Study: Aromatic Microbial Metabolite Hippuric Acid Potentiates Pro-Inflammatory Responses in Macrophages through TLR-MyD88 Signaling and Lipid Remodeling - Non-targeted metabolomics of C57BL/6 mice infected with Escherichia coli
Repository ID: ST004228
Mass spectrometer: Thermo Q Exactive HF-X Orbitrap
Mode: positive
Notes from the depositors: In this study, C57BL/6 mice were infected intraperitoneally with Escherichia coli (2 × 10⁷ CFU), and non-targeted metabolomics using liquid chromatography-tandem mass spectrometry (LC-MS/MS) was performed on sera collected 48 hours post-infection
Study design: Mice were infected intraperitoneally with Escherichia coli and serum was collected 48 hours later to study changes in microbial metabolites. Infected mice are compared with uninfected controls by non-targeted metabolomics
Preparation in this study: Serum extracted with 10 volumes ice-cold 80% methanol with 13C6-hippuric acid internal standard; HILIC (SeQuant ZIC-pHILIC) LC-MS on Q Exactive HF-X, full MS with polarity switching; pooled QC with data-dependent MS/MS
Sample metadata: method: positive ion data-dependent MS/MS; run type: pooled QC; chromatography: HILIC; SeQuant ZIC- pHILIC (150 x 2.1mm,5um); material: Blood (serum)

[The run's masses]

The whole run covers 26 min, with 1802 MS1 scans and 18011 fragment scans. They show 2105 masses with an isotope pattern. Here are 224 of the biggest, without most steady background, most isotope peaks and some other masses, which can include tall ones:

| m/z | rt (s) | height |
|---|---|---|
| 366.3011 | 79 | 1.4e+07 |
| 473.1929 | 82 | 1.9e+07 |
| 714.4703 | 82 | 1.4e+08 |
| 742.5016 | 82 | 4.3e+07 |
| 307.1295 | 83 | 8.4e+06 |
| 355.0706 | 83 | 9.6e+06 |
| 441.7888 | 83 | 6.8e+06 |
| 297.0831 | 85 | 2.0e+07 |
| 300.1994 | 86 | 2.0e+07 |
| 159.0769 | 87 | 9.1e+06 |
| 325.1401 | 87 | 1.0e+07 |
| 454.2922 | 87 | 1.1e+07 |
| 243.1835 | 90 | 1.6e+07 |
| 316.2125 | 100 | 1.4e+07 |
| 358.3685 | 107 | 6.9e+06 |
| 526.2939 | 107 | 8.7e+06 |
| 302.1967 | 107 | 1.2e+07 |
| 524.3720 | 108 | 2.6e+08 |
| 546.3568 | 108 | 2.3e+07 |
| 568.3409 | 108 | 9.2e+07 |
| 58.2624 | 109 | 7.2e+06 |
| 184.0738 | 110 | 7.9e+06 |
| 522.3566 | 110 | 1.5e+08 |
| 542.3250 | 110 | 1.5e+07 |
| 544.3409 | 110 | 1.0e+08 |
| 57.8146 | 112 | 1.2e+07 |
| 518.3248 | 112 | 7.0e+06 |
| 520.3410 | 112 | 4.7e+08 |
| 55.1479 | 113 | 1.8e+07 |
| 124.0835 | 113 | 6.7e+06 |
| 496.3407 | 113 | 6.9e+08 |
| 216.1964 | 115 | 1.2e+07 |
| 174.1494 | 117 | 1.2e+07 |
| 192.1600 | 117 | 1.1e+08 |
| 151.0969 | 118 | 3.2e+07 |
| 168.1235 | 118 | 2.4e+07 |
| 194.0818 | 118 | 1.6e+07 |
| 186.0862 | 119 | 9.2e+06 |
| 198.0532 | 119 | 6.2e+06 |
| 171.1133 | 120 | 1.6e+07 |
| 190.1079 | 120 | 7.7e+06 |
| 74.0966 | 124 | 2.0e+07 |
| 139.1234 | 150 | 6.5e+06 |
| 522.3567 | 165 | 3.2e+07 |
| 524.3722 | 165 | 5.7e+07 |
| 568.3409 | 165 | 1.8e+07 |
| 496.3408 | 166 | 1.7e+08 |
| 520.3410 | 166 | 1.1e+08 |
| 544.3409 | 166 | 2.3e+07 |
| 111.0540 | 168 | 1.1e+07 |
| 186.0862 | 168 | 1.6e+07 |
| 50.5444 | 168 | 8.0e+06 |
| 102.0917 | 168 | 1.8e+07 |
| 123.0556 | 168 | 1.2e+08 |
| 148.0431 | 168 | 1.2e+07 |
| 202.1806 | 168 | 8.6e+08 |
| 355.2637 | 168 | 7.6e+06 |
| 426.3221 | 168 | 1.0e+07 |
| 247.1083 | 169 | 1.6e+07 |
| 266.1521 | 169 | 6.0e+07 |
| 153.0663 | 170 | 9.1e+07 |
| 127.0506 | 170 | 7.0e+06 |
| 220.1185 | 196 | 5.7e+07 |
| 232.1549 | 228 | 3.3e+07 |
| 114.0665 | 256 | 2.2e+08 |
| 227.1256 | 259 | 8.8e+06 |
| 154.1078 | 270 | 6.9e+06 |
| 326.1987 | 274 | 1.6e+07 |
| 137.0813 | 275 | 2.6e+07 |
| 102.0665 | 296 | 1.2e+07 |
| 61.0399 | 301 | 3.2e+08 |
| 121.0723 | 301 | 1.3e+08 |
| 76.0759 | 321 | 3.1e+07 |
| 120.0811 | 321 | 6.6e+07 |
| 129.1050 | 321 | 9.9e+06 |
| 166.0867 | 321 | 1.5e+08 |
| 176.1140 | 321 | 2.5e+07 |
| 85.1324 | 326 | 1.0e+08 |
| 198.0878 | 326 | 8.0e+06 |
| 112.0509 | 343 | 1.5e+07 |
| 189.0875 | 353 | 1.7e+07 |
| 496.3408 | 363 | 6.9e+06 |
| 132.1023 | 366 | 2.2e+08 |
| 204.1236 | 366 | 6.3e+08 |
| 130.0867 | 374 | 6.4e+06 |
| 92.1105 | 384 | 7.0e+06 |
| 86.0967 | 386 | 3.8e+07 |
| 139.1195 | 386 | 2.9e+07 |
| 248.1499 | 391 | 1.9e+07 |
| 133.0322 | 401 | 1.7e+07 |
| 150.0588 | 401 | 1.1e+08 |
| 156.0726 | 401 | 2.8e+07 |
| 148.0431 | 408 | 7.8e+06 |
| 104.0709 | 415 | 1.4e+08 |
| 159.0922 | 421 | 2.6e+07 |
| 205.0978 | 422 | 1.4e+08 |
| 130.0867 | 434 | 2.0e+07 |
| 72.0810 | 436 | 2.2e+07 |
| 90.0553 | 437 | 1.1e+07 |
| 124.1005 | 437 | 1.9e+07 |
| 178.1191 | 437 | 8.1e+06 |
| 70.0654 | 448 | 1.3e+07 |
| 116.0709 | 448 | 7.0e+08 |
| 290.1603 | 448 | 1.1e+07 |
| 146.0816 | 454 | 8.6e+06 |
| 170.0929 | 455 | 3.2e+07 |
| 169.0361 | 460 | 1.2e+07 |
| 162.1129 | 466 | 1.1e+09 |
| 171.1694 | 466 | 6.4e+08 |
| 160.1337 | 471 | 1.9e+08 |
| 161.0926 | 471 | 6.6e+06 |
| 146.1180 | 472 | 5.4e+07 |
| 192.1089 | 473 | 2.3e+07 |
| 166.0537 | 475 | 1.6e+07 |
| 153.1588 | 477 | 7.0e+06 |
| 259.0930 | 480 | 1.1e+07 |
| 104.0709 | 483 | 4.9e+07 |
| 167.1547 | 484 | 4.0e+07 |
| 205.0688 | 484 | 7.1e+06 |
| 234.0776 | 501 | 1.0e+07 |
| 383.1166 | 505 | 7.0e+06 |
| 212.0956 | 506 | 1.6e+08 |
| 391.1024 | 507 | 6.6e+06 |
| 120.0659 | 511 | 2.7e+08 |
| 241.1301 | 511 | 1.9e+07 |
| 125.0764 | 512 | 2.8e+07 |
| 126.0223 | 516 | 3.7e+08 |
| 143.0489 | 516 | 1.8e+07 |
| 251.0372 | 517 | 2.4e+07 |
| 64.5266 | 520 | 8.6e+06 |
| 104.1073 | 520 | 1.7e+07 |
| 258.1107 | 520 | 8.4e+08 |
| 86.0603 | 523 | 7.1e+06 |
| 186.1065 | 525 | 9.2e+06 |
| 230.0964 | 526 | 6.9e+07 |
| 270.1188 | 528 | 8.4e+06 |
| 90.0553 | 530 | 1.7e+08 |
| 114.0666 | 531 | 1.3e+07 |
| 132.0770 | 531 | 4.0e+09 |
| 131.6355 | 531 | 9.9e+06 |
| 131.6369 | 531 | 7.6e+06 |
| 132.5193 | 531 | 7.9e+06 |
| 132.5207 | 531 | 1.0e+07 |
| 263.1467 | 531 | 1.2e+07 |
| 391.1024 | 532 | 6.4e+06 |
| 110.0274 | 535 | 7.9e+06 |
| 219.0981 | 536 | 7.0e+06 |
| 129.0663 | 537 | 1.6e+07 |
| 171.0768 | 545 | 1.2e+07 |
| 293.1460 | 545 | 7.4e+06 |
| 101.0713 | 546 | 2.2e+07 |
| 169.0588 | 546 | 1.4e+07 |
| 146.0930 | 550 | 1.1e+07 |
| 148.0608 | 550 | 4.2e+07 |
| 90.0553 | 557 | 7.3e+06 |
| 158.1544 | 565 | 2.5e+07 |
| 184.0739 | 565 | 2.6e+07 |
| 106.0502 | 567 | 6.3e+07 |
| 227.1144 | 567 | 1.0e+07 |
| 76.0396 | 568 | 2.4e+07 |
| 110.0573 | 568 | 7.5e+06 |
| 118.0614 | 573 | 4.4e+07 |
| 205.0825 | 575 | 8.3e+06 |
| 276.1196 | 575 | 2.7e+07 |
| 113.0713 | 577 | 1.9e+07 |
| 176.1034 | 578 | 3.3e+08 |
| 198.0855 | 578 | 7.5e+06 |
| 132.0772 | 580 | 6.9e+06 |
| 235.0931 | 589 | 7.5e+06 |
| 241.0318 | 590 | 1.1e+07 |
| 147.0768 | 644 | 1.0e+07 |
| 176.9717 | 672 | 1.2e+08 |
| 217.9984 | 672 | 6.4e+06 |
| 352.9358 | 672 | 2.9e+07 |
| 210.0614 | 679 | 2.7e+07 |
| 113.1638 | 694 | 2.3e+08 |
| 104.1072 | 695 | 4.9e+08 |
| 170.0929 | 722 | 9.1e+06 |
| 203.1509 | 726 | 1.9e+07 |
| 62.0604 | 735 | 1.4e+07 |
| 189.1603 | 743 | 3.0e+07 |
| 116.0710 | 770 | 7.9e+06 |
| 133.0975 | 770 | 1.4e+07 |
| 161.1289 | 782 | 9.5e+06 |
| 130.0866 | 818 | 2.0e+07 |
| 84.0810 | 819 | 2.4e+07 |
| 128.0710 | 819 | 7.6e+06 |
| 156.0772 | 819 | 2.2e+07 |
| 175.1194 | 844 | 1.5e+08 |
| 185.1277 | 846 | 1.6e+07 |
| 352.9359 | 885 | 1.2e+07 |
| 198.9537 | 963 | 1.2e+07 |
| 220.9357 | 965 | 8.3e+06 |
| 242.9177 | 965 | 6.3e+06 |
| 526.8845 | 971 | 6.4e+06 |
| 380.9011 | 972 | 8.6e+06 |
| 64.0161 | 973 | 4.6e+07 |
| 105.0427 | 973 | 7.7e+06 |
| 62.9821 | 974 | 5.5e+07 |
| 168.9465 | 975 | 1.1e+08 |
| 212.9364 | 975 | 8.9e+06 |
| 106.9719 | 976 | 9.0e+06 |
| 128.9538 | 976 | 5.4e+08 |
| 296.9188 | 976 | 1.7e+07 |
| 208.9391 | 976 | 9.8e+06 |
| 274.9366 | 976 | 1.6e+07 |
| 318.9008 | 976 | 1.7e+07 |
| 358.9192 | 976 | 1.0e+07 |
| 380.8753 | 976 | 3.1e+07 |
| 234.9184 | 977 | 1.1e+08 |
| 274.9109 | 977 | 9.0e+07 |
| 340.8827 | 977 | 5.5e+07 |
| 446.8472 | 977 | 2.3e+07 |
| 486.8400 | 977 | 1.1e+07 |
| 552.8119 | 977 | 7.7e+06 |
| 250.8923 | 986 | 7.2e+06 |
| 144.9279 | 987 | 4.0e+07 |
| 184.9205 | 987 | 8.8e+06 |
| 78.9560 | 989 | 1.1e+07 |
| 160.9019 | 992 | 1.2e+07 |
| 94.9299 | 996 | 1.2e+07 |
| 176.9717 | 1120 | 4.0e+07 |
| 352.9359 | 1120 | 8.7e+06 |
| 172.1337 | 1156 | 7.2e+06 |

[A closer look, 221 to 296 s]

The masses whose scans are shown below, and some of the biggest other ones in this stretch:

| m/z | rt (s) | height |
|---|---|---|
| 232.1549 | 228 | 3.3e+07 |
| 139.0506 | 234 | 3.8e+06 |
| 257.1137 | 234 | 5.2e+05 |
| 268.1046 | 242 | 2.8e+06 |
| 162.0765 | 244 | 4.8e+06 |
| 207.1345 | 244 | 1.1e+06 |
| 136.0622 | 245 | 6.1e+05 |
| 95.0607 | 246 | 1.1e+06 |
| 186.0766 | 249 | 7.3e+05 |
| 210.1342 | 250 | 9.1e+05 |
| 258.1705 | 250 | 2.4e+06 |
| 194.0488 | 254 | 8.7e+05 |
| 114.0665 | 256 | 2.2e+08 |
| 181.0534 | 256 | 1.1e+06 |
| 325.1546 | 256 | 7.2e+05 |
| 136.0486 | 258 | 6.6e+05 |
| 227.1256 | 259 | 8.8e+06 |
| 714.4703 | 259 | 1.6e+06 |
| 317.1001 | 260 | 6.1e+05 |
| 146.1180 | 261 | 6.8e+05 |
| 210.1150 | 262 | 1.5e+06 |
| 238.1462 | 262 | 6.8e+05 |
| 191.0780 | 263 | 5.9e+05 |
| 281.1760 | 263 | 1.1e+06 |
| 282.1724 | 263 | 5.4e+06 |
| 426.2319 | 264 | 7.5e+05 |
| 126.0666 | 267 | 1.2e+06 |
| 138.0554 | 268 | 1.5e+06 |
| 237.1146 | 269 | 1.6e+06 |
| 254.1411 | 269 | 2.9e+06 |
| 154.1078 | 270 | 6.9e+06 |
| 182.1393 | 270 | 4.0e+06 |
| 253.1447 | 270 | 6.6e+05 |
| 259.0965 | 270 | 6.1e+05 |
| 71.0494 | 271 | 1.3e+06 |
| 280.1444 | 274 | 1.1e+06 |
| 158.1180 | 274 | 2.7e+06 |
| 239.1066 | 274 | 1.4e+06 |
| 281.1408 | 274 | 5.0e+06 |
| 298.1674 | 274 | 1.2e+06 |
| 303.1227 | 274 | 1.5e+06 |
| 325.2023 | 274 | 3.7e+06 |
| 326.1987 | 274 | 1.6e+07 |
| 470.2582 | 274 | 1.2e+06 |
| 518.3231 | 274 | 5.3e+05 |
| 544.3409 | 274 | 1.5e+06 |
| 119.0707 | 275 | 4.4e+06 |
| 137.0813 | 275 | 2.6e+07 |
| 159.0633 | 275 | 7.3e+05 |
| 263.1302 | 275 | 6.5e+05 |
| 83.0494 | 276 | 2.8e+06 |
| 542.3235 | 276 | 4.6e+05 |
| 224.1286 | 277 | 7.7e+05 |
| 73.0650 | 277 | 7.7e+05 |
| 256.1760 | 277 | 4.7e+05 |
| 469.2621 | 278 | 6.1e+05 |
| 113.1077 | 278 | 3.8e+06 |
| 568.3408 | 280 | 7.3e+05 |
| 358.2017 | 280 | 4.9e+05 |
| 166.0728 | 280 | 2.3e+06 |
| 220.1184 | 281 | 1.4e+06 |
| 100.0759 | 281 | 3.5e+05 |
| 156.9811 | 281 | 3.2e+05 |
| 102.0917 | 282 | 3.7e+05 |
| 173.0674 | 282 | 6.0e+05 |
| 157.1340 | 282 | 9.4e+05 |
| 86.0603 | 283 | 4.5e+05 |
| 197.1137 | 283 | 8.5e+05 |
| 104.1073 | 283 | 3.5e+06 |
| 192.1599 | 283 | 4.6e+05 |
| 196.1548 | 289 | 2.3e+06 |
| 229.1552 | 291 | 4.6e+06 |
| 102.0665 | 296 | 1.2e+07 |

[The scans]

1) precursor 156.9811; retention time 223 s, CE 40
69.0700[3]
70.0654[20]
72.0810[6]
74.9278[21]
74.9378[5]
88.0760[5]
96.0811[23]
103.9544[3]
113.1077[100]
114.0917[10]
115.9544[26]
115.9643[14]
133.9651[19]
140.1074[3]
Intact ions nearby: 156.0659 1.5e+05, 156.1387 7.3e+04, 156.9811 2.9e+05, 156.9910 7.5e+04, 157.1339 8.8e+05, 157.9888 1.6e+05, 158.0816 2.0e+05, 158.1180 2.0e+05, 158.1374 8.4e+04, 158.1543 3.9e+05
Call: Unassigned. The spectrum may be mixed.

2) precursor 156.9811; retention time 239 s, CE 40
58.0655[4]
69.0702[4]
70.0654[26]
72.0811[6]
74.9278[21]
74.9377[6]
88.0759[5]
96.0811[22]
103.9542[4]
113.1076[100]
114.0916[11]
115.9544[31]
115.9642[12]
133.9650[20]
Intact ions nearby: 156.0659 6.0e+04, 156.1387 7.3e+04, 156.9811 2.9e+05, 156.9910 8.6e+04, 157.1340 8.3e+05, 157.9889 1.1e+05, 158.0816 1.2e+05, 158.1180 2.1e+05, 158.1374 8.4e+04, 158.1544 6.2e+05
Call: Unassigned. The spectrum may be mixed.

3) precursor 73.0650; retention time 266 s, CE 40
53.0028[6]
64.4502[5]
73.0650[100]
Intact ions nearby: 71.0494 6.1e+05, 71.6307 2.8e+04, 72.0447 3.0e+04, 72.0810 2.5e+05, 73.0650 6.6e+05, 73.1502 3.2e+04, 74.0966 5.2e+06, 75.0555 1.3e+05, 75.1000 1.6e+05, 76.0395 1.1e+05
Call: The ion is C4H9O+. This scan alone may not settle the call.

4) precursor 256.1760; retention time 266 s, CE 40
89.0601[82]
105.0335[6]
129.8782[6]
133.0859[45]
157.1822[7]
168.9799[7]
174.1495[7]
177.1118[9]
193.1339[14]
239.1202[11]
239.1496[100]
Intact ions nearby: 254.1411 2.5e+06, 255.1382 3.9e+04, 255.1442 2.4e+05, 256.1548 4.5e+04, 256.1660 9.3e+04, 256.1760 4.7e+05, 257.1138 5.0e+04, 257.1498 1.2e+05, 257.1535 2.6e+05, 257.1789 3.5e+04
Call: Likely pentaethylene glycol, OCCOCCOCCOCCOCCO or a close isomer (C10H22O6, [M+NH4]+). Confidence 0.73. Class: Organooxygen compounds.
Annotated peaks:
m/z 89.0601 C4H9O2+
m/z 105.0335 C7H5O+
m/z 133.0859 C6H13O3+
m/z 174.1495 C9H20NO2+
m/z 177.1118 C8H17O4+
m/z 239.1496 C10H23O6+
Chance of each structure for C10H22O6 [M+NH4]+:
pentaethylene glycol, OCCOCCOCCOCCOCCO (44%)
none of these (56%)

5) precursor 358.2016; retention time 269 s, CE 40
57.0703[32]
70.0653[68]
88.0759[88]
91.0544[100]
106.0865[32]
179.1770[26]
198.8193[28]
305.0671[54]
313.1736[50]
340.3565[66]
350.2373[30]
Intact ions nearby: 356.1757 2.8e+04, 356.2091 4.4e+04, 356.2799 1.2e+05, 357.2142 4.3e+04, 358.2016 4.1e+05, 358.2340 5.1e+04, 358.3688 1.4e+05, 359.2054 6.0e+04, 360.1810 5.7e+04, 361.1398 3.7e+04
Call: Ion formula probably C21H28NO4+. This scan alone may not settle the call. Confidence 0.83.
Annotated peaks:
m/z 57.0703 C4H9+
m/z 70.0653 C4H8N+
m/z 88.0759 C4H10NO+
m/z 91.0544 C7H7+
m/z 106.0865 C4H12NO2+

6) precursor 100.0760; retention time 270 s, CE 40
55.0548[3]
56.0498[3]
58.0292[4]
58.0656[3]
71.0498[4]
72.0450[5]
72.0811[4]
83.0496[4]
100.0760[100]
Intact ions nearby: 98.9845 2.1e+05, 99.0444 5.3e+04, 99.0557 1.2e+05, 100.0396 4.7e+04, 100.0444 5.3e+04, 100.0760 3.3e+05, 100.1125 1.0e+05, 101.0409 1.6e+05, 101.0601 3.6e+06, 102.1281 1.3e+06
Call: The ion is C5H10NO+. Confidence 0.99.
Annotated peaks:
m/z 55.0548 C4H7+
m/z 56.0498 C3H6N+
m/z 58.0292 C2H4NO+
m/z 58.0656 C3H8N+
m/z 71.0498 C4H7O+
m/z 72.0450 C3H6NO+
m/z 72.0811 C4H10N+
m/z 83.0496 C5H7O+
m/z 100.0760 C5H10NO+ precursor

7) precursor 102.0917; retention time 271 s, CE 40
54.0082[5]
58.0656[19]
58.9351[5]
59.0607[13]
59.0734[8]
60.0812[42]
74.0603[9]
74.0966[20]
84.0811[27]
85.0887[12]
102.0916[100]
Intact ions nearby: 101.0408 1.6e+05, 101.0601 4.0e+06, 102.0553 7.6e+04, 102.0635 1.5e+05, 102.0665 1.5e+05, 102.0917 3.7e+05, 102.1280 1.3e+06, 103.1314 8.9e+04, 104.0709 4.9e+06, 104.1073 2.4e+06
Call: The ion is C5H12NO+. Confidence 1.00.
Annotated peaks:
m/z 58.0656 C3H8N+
m/z 60.0812 C3H10N+
m/z 74.0603 C3H8NO+
m/z 74.0966 C4H12N+
m/z 84.0811 C5H10N+
m/z 102.0916 C5H12NO+ precursor

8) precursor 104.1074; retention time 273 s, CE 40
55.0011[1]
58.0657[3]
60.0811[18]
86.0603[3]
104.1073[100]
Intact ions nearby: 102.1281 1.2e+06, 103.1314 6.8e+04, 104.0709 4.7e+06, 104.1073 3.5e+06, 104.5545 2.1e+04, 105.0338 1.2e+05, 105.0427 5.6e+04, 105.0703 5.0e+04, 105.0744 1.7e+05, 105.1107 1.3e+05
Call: The ion is C5H14NO+. Confidence 1.00. Class: Organonitrogen compounds. May be an in-source fragment.
Annotated peaks:
m/z 58.0657 C3H8N+
m/z 60.0811 C3H10N+
m/z 104.1073 C5H14NO+ precursor

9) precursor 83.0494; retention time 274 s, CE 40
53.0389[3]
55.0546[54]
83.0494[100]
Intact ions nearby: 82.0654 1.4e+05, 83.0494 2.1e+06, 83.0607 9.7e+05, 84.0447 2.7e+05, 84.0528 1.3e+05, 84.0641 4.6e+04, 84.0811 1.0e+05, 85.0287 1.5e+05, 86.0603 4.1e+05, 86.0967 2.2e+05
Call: The ion is C5H7O+. Confidence 0.98.
Annotated peaks:
m/z 53.0389 C4H5+
m/z 55.0546 C4H7+
m/z 83.0494 C5H7O+ precursor
Chance of each structure for C5H6O [M+H]+:
1-methylcycloprop-2-ene-1-carbaldehyde, CC1(C=O)C=C1 (5%)
3-methylcyclopropene-1-carbaldehyde, CC1C=C1C=O (5%)
2-methylcycloprop-2-ene-1-carbaldehyde, CC1=CC1C=O (4%)
2-Methylfuran, Cc1ccco1 (3%)
none of these (83%)

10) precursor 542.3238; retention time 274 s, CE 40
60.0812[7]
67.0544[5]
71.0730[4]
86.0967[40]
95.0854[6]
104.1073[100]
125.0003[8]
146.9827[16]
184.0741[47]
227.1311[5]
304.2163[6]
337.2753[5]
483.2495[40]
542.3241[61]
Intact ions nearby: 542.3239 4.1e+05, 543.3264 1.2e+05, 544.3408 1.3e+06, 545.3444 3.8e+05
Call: Ion C26H50NNaO7P+, likely [M+Na]+ of C26H50NO7P; structure open. Confidence 0.91. Class: Glycerophospholipids. This ion alone may not settle the call.
Annotated peaks:
m/z 60.0812 C3H10N+
m/z 67.0544 C5H7+
m/z 86.0967 C5H12N+
m/z 95.0854 C7H11+
m/z 104.1073 C5H14NO+
m/z 146.9827 C2H5NaO4P+
m/z 337.2753 C21H37O3+
m/z 483.2495 C23H41NaO7P+
m/z 542.3241 C26H50NNaO7P+ precursor

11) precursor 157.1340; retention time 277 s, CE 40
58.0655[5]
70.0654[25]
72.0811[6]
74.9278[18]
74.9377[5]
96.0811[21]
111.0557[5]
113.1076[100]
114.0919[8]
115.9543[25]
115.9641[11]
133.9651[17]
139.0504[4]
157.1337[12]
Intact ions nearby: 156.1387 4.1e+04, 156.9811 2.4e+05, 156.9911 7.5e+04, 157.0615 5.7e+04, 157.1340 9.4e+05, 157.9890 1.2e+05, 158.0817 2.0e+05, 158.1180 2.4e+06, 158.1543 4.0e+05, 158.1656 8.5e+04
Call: The ion is C8H17N2O+. Confidence 0.95.
Annotated peaks:
m/z 58.0655 C3H8N+
m/z 70.0654 C4H8N+
m/z 72.0811 C4H10N+
m/z 96.0811 C6H10N+
m/z 113.1076 C6H13N2+
m/z 114.0919 C6H12NO+
m/z 157.1337 C8H17N2O+ precursor

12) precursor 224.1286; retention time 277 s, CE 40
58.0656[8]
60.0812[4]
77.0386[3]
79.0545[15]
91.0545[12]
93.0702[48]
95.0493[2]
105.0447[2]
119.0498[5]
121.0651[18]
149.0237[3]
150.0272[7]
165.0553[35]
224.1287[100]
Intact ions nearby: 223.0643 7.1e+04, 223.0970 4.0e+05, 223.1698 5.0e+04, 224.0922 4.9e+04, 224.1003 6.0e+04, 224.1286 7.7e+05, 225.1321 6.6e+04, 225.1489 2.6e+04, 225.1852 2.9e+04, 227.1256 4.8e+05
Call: The ion is C12H18NO3+. Confidence 1.00.
Annotated peaks:
m/z 58.0656 C3H8N+
m/z 60.0812 C3H10N+
m/z 77.0386 C6H5+
m/z 79.0545 C6H7+
m/z 91.0545 C7H7+
m/z 93.0702 C7H9+
m/z 95.0493 C6H7O+
m/z 119.0498 C8H7O+
m/z 121.0651 C8H9O+
m/z 165.0553 C9H9O3+
m/z 224.1287 C12H18NO3+ precursor
Chance of each structure for C12H18NO3 [M]+:
tyrosine betaine, C[N+](C)(C)C(Cc1ccc(O)cc1)C(=O)O (10%)
C[N+](C)(C)CC(OC(=O)O)c1ccccc1 (in silico) (5%)
none of these (85%)

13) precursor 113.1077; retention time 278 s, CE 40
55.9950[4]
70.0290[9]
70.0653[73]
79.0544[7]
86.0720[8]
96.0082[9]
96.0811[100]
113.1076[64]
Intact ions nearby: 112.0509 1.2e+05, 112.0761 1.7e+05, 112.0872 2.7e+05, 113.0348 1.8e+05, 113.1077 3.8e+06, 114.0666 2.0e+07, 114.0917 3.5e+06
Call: Ion C6H13N2+, likely [M+H]+ of C6H12N2; structure open. Confidence 0.93.
Annotated peaks:
m/z 70.0653 C4H8N+
m/z 96.0811 C6H10N+
m/z 113.1076 C6H13N2+ precursor

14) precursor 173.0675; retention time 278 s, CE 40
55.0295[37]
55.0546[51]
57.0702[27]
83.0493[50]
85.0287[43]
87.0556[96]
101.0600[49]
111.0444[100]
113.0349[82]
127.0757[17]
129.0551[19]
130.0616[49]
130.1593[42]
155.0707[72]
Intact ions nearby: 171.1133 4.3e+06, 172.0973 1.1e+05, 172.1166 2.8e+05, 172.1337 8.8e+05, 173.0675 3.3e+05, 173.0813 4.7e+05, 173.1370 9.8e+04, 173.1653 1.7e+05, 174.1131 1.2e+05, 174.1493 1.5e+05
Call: Mass differences fit HNCO to 130.0616. By mass alone: 129.0551 C6H9O3+, 127.0757 C7H11O2+, 113.0349 C4H5N2O2+, 111.0444 C6H7O2+, 101.0600 C5H9O2+, 87.0556 C3H7N2O+, 83.0493 C5H7O+, 57.0702 C4H9+, 55.0546 C4H7+, 55.0295 C2H3N2+. The spectrum may be mixed.

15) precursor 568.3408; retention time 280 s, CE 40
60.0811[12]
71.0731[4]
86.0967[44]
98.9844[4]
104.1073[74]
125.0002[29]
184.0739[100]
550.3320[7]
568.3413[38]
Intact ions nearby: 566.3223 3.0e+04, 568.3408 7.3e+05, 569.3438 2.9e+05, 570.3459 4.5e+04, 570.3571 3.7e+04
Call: Level 3: LPC 22:6 | C30H50NO7P | [M+H]+. The chain is known only by its carbons and double bonds.
Annotated peaks:
m/z 60.0811 C3H10N+
m/z 86.0967 C5H12N+
m/z 104.1073 C5H14NO+
m/z 125.0002 C2H6O4P+
m/z 184.0739 C5H15NO4P+
m/z 550.3320 C30H49NO6P+
m/z 568.3413 C30H51NO7P+ precursor

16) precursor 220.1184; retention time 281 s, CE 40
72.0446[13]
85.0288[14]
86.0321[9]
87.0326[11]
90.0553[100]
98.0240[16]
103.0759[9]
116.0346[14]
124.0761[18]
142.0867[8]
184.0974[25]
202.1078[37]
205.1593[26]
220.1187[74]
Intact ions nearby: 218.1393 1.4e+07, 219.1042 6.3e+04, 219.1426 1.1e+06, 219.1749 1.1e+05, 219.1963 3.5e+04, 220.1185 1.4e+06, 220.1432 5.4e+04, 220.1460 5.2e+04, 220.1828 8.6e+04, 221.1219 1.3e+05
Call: Putatively pantothenic acid (C9H17NO5, [M+H]+): CC(C)(CO)C(O)C(=O)NCCC(=O)O. Belongs to Organic oxygen compounds > Organooxygen compounds.
Annotated peaks:
m/z 72.0446 C3H6NO+
m/z 90.0553 C3H8NO2+
m/z 98.0240 C4H4NO2+
m/z 103.0759 C5H11O2+ (*C(O)C(C)(C)CO)
m/z 116.0346 C4H6NO3+ (*C(=O)NCCC(=O)O)
m/z 124.0761 C7H10NO+
m/z 142.0867 C7H12NO2+
m/z 184.0974 C9H14NO3+
m/z 202.1078 C9H16NO4+
m/z 220.1187 C9H18NO5+ precursor

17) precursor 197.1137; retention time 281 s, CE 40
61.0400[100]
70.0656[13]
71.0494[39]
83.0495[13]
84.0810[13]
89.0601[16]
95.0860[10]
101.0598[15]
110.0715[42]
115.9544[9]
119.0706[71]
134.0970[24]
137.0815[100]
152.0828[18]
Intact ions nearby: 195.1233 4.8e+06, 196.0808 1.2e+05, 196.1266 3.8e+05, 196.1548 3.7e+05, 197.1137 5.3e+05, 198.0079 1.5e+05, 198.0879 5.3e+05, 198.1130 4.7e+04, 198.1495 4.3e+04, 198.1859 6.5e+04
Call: Ion formula probably C6H17N2O5+. Confidence 0.74.
Annotated peaks:
m/z 70.0656 C4H8N+
m/z 71.0494 C4H7O+
m/z 83.0495 C5H7O+
m/z 84.0810 C5H10N+
m/z 89.0601 C4H9O2+
m/z 101.0598 C5H9O2+
m/z 119.0706 C5H11O3+
m/z 137.0815 C5H13O4+

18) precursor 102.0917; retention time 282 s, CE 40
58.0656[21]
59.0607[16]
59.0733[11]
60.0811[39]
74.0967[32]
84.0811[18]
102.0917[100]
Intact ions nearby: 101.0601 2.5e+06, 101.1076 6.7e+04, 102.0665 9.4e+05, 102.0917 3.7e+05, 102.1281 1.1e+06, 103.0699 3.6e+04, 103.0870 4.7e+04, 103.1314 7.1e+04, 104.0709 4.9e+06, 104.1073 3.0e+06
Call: The ion is C5H12NO+. May be an in-source fragment. Confidence 0.93.
Annotated peaks:
m/z 58.0656 C3H8N+
m/z 60.0811 C3H10N+
m/z 74.0967 C4H12N+
m/z 84.0811 C5H10N+
m/z 102.0917 C5H12NO+ precursor

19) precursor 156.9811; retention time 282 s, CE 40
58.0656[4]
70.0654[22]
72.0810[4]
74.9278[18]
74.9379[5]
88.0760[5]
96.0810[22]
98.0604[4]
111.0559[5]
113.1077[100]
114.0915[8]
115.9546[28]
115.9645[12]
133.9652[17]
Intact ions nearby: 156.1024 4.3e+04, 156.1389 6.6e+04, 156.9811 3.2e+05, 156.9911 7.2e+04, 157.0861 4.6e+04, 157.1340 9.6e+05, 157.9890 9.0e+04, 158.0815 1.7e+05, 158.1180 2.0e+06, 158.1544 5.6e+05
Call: Unknown. The spectrum may be mixed.

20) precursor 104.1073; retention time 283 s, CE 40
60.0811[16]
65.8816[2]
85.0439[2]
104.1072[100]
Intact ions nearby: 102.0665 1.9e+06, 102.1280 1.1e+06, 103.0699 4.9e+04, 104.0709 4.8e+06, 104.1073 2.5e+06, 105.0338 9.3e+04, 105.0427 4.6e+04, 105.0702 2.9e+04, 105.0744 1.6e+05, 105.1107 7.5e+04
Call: The ion is C5H14NO+. May be an in-source fragment. Confidence 1.00.
Annotated peaks:
m/z 60.0811 C3H10N+
m/z 104.1072 C5H14NO+ precursor

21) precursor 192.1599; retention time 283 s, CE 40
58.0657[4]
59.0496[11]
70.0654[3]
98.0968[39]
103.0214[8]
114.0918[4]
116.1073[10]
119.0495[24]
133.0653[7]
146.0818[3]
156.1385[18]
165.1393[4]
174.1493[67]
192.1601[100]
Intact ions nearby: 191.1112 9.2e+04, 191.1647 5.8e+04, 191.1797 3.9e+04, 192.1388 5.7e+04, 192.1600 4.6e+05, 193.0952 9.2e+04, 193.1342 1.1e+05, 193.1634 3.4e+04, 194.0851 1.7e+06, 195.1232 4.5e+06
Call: [M+H]+ of C9H21NO3, probably Triisopropanolamine, CC(O)CN(CC(C)O)CC(C)O. Confidence 0.84. Class: Organonitrogen compounds.
Annotated peaks:
m/z 58.0657 C3H8N+
m/z 59.0496 C3H7O+
m/z 70.0654 C4H8N+
m/z 98.0968 C6H12N+
m/z 114.0918 C6H12NO+
m/z 116.1073 C6H14NO+
m/z 156.1385 C9H18NO+
m/z 174.1493 C9H20NO2+
m/z 192.1601 C9H22NO3+ precursor
Chance of each structure for C9H21NO3 [M+H]+:
Triisopropanolamine, CC(O)CN(CC(C)O)CC(C)O (84%)
none of these (16%)

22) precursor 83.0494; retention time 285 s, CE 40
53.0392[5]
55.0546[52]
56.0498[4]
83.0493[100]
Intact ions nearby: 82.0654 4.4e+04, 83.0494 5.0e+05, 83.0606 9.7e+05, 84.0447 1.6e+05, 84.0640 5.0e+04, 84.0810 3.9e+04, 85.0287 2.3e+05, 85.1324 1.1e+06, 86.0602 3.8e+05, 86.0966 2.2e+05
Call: The ion is C5H7O+. May be an in-source fragment. Confidence 1.00.
Annotated peaks:
m/z 53.0392 C4H5+
m/z 55.0546 C4H7+
m/z 83.0493 C5H7O+ precursor

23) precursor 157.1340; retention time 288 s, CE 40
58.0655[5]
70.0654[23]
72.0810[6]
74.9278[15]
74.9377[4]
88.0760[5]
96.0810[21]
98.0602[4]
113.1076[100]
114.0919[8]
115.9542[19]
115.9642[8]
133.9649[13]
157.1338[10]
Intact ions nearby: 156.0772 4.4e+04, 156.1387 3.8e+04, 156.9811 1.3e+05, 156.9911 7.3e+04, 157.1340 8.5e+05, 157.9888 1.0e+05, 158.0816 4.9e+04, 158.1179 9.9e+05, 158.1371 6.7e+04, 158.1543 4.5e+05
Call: The ion is C8H17N2O+. Confidence 0.95.
Annotated peaks:
m/z 58.0655 C3H8N+
m/z 70.0654 C4H8N+
m/z 72.0810 C4H10N+
m/z 88.0760 C4H10NO+
m/z 96.0810 C6H10N+
m/z 113.1076 C6H13N2+
m/z 114.0919 C6H12NO+
m/z 157.1338 C8H17N2O+ precursor

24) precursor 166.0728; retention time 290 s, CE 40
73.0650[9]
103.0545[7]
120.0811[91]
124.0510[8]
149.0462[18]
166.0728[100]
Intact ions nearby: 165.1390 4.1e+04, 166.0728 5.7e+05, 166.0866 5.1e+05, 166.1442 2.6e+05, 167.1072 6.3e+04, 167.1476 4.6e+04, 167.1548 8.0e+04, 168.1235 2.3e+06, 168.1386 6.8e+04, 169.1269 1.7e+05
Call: Ion formula probably C6H8N5O+. The spectrum may be mixed.

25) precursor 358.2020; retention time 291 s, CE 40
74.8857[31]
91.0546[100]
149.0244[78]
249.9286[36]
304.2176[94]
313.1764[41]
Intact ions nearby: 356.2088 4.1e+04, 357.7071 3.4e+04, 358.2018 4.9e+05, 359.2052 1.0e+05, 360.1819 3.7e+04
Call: Ion formula probably C21H28NO4+.

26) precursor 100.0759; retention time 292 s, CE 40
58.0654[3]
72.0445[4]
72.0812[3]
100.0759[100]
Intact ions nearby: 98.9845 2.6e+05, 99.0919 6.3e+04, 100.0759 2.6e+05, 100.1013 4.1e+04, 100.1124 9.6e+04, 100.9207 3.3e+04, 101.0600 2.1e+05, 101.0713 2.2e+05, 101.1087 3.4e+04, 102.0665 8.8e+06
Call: The ion is C5H10NO+. Confidence 0.99.
Annotated peaks:
m/z 58.0654 C3H8N+
m/z 72.0445 C3H6NO+
m/z 72.0812 C4H10N+
m/z 100.0759 C5H10NO+ precursor
Chance of each structure for C5H9NO [M+H]+:
N-methyl-N-prop-1-en-2-ylformamide, C=C(C)N(C)C=O (37%)
2-(ethylamino)cyclopropan-1-one, CCNC1CC1=O (10%)
1-ethylazetidin-2-one, CCN1CCC1=O (6%)
none of these (47%)

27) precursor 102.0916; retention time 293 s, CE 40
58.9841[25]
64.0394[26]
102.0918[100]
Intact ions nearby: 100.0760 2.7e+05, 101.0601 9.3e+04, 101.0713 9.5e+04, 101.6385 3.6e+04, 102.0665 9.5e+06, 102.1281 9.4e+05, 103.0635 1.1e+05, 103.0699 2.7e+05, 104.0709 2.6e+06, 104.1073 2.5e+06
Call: The ion is C5H12NO+. This scan alone may not settle the call. The spectrum may be mixed.

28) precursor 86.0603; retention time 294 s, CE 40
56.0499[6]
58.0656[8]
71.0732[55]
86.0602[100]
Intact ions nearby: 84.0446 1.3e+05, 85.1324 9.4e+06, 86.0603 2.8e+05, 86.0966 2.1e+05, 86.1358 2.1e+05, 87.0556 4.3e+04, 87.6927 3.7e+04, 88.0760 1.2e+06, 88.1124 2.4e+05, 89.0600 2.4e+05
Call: Ion C4H8NO+, likely [M+H]+ of C4H7NO; structure open. The spectrum may be mixed.

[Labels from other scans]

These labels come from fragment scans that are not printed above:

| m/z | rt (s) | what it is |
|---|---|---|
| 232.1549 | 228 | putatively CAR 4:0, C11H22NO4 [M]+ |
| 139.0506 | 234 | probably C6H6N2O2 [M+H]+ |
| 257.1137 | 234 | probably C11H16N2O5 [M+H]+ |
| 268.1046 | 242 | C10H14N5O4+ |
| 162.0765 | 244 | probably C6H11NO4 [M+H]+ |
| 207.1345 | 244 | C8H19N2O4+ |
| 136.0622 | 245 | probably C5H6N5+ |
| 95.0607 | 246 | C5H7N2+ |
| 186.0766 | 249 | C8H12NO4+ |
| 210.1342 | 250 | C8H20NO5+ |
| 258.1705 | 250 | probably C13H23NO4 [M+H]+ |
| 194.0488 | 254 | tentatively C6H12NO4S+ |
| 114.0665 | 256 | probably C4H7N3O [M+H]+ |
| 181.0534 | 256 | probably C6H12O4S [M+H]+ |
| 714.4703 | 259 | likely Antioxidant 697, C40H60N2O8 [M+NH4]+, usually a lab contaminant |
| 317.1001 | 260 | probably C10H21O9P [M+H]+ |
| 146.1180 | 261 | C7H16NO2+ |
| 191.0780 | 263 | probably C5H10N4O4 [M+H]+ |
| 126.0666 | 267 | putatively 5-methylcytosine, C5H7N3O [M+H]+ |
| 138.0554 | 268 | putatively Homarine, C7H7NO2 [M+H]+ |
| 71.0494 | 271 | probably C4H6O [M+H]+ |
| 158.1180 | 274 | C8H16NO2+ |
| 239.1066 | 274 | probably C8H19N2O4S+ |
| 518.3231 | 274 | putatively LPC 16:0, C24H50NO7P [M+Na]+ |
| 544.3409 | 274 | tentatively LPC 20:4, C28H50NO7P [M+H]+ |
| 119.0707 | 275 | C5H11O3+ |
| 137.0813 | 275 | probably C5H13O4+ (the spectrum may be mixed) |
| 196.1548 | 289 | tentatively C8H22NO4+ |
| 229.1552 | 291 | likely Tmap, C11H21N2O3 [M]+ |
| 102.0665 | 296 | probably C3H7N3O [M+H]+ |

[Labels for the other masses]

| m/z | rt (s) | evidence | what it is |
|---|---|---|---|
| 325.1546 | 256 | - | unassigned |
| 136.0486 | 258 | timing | probably [M+Na]+ of the molecule that gives 114.0665 (C4H7N3O) |
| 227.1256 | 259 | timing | probably [2M+H]+ of the molecule that gives 114.0665 (C4H7N3O) |
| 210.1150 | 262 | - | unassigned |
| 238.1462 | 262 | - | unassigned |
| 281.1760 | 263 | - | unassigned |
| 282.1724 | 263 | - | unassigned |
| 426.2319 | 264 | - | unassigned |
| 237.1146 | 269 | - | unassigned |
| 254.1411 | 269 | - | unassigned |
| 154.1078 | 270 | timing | probably [M+NH4]+ of the molecule that gives 137.0813 (C5H12O4) |
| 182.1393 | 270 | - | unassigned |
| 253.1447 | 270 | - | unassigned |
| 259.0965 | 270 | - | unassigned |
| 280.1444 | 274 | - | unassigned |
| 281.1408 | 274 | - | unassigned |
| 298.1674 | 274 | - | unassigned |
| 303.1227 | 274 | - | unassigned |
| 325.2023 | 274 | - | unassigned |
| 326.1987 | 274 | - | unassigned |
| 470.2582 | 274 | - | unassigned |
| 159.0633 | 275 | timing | probably [M+Na]+ of the molecule that gives 137.0813 (C5H12O4) |
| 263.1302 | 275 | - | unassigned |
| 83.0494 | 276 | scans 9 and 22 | C5H7O+ |
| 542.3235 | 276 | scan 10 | probably C26H50NO7P [M+Na]+ |
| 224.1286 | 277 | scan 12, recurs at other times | C12H18NO3+ (perhaps background, or a peak's tail) |
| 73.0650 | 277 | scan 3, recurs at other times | probably C4H9O+ (perhaps background, or a peak's tail) |
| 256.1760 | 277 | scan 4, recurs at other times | likely pentaethylene glycol or an isomer, C10H22O6 [M+NH4]+, usually a lab contaminant (perhaps background, or a peak's tail) |
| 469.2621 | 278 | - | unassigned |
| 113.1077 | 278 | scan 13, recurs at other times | probably C6H12N2 [M+H]+ (perhaps background, or a peak's tail) |
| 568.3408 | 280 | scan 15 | LPC 22:6, C30H50NO7P [M+H]+ |
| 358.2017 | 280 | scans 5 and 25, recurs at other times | tentatively C21H28NO4+ (perhaps background, or a peak's tail) |
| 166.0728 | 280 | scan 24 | tentatively C6H8N5O+ (the spectrum may be mixed) |
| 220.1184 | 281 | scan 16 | putatively pantothenic acid, C9H17NO5 [M+H]+ |
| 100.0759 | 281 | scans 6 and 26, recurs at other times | C5H10NO+ (perhaps background, or a peak's tail) |
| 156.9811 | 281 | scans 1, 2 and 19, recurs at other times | unassigned (perhaps background, or a peak's tail) |
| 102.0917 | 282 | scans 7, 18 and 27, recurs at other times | C5H12NO+ (perhaps background, or a peak's tail) |
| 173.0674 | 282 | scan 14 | unassigned |
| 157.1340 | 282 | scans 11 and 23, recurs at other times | C8H17N2O+ (perhaps background, or a peak's tail) |
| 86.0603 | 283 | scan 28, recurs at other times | probably C4H7NO [M+H]+ (the spectrum may be mixed) (perhaps background, or a peak's tail) |
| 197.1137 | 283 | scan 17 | tentatively C6H17N2O5+ |
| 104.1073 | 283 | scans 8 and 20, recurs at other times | C5H14NO+ (perhaps background, or a peak's tail) |
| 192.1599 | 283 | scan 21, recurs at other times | likely Triisopropanolamine, C9H21NO3 [M+H]+, usually a lab contaminant (perhaps background, or a peak's tail) |

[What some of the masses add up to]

- At 256 s, 3 masses probably come from one molecule, C4H7N3O: 114.0665 [M+H]+, 136.0486 [M+Na]+ and 227.1256 [2M+H]+.
- At 275 s, 3 masses probably come from one molecule, C5H12O4: 137.0813 [M+H]+, 159.0633 [M+Na]+ and 154.1078 [M+NH4]+.